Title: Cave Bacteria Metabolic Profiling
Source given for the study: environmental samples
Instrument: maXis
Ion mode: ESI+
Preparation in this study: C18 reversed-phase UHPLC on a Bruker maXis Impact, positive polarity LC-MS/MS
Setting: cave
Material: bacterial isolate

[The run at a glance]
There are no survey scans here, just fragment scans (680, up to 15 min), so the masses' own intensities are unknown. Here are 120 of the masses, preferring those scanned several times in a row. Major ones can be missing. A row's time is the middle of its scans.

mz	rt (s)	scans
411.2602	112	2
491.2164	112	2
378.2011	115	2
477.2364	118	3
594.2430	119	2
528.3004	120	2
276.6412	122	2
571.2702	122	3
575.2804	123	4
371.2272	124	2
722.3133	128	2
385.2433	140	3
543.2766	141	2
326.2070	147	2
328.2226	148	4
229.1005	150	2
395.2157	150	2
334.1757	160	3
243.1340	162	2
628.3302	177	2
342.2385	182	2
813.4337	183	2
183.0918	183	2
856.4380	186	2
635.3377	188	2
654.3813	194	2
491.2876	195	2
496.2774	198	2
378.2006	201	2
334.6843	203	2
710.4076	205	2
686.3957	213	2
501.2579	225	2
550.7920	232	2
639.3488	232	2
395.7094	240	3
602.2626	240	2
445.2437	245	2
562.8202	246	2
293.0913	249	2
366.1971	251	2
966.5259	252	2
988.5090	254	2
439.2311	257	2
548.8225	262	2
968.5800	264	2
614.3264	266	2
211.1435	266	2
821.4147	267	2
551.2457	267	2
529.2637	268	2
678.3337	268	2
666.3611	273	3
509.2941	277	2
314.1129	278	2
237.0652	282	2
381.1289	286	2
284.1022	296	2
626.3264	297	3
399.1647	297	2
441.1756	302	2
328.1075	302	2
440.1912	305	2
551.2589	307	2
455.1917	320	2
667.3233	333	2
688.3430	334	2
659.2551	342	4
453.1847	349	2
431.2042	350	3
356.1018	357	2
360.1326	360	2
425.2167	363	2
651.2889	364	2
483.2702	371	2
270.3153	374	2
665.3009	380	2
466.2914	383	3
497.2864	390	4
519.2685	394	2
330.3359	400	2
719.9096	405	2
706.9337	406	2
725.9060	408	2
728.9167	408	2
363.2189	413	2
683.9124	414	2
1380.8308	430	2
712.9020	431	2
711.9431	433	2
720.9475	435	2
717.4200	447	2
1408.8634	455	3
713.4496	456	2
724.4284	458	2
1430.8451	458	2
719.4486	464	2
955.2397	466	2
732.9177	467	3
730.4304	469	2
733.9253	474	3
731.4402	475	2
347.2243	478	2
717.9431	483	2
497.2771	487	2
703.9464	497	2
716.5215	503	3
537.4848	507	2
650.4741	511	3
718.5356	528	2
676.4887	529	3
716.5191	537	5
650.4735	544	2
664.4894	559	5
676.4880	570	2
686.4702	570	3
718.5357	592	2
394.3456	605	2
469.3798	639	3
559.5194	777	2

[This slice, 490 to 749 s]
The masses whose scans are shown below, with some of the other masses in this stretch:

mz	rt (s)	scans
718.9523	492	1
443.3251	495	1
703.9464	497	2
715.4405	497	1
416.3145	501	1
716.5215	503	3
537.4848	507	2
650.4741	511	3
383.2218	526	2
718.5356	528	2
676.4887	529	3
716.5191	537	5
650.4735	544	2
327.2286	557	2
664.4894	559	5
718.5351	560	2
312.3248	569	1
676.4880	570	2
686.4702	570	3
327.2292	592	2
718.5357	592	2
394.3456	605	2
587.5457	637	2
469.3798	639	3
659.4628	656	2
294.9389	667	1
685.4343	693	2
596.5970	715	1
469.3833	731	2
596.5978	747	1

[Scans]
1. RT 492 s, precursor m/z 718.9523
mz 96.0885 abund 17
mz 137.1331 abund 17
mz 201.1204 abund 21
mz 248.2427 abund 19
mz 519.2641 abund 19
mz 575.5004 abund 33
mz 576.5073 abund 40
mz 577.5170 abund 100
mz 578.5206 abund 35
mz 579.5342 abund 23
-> Low-mass fragments fit 137.1331 C10H17+.

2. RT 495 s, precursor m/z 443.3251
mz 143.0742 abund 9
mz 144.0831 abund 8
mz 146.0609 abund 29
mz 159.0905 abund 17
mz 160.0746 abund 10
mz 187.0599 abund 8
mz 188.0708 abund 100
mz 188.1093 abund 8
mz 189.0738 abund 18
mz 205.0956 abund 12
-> [M+H]+ of C27H42N2O3; a weak lead is C16:0 N-Acyl Tryptophan, CCCCCCCCCCCCCCCC(=O)NC(Cc1c[nH]c2ccccc12)C(=O)O or something close to it. (p = 0.58). Likely class: Carboxylic acids and derivatives.
Possible structures for C27H42N2O3 [M+H]+ (probability):
C16:0 N-Acyl Tryptophan, CCCCCCCCCCCCCCCC(=O)NC(Cc1c[nH]c2ccccc12)C(=O)O (0.29)
not listed (0.71)
Annotated peaks:
205.0956 = C11H13N2O2+
188.1093 = C12H14NO+
188.0708 = C11H10NO2+
160.0746 = C10H10NO+
159.0905 = C10H11N2+
146.0609 = C9H8NO+

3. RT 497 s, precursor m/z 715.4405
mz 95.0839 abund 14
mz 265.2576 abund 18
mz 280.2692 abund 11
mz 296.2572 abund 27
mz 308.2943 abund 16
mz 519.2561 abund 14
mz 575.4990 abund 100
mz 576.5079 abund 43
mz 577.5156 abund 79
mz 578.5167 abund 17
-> Unassigned.

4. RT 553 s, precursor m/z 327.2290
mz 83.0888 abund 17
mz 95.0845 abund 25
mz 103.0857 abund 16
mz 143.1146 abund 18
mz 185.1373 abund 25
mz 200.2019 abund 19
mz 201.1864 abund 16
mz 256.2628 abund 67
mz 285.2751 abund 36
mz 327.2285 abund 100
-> Tentative composition C20H32NaO2+. Another ion of the same compound would help confirm this. Some main peaks are unassigned, so the spectrum may be mixed.

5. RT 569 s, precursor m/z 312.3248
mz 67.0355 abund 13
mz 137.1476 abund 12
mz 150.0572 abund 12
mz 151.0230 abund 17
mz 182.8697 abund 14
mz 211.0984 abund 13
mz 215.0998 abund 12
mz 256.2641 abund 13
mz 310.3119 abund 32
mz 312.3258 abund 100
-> Tentative composition C20H42NO+. A better scan would help confirm this. Some main peaks are unassigned, so the spectrum may be mixed.

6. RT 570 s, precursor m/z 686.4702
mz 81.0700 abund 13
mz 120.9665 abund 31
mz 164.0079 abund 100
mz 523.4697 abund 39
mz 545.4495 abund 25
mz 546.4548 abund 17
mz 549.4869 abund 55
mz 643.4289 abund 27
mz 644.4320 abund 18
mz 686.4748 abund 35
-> Probably PE 30:0, C35H70NO8P, as [M+Na]+. (p = 0.75).
Annotated peaks:
686.4748 = C35H70NNaO8P+ precursor
644.4320 = C32H64NNaO8P+
643.4289 = C33H65NaO8P+
549.4869 = C33H66NaO4+
164.0079 = C2H8NNaO4P+
81.0700 = C6H9+

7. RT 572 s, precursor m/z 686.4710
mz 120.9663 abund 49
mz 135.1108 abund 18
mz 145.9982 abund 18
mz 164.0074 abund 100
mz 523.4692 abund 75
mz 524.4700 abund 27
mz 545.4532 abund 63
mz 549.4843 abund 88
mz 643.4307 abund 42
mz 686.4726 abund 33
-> Probably PE 30:0, C35H70NO8P, as [M+Na]+. (p = 0.75).
Annotated peaks:
686.4726 = C35H70NNaO8P+ precursor
643.4307 = C33H65NaO8P+
549.4843 = C33H66NaO4+
545.4532 = C33H62NaO4+
164.0074 = C2H8NNaO4P+
145.9982 = C2H6NNaO3P+

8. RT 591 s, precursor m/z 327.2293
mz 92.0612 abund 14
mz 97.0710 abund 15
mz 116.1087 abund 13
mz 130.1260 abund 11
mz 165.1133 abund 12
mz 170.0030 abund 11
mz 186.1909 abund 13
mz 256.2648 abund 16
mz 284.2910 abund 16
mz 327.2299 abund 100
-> Tentative composition C20H32NaO2+. Another ion of the same compound would help confirm this.

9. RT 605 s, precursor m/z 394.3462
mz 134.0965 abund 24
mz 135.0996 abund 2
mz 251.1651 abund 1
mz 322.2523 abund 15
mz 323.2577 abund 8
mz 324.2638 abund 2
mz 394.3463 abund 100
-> Likely DODPA, CC(C)(C)CC(C)(C)c1ccc(Nc2ccc(C(C)(C)CC(C)(C)C)cc2)cc1 (C28H43N, [M+H]+). (p = 0.71). Likely class: Benzene and substituted derivatives.
Possible structures for C28H43N [M+H]+ (probability):
DODPA, CC(C)(C)CC(C)(C)c1ccc(Nc2ccc(C(C)(C)CC(C)(C)C)cc2)cc1 (0.71)
CCCCCC(C)(C)c1ccc(Nc2ccc(C(C)(C)CCCCC)cc2)cc1 (0.12)
CCC(C)(C)C(C)(C)c1ccc(Nc2ccc(C(C)(C)C(C)(C)CC)cc2)cc1 (0.04)
not listed (0.13)
Annotated peaks:
394.3463 = C28H44N+ precursor
322.2523 = C23H32N+ from *C(C)(C)c1ccc(Nc2ccc(C(C)(C)CC(C)(C)C)cc2)cc1
134.0965 = C9H12N+

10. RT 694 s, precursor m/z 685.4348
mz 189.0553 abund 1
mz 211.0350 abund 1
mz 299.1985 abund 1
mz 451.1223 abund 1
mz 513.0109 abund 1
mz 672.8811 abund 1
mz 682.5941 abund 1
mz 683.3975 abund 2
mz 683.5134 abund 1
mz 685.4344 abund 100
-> Composition C42H63NaO4P+; not identified further. Another ion of the same compound would help confirm this.

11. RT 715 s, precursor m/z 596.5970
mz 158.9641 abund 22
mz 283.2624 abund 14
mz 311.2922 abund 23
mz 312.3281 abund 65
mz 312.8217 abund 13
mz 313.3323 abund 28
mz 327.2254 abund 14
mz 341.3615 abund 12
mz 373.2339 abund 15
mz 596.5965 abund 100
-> Tentative composition C38H78NO3+.

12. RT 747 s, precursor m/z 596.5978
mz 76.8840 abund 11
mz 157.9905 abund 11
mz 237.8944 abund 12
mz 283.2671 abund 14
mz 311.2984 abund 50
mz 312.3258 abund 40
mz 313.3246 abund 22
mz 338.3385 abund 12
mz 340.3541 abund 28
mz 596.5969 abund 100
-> Tentative composition C38H78NO3+.

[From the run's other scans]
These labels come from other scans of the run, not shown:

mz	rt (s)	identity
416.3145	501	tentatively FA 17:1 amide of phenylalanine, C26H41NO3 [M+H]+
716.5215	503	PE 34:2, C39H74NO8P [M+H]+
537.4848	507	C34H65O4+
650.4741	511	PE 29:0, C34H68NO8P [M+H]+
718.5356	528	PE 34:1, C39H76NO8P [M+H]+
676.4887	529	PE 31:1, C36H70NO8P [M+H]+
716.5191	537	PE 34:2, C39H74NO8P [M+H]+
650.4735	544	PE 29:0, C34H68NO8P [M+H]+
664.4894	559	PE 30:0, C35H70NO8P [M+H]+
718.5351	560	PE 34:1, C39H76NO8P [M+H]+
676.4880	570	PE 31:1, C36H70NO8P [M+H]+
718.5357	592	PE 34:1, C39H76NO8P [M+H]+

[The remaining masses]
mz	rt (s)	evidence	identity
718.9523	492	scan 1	not assigned
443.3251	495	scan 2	tentatively C16:0 N-Acyl Tryptophan or an isomer, C27H42N2O3 [M+H]+
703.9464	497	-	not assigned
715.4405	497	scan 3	not assigned
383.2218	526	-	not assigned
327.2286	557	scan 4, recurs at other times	tentatively C20H32NaO2+ (the spectrum may be mixed) (perhaps background, or a peak's tail)
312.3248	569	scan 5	tentatively C20H42NO+ (the spectrum may be mixed)
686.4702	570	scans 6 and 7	likely PE 30:0, C35H70NO8P [M+Na]+
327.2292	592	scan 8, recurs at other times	tentatively C20H32NaO2+ (perhaps background, or a peak's tail)
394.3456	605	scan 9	likely DODPA, C28H43N [M+H]+, usually a lab contaminant
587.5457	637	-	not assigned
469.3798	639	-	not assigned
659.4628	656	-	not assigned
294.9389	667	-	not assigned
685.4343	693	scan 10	probably C42H63NaO4P+
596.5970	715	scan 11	tentatively C38H78NO3+
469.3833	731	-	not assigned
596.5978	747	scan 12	tentatively C38H78NO3+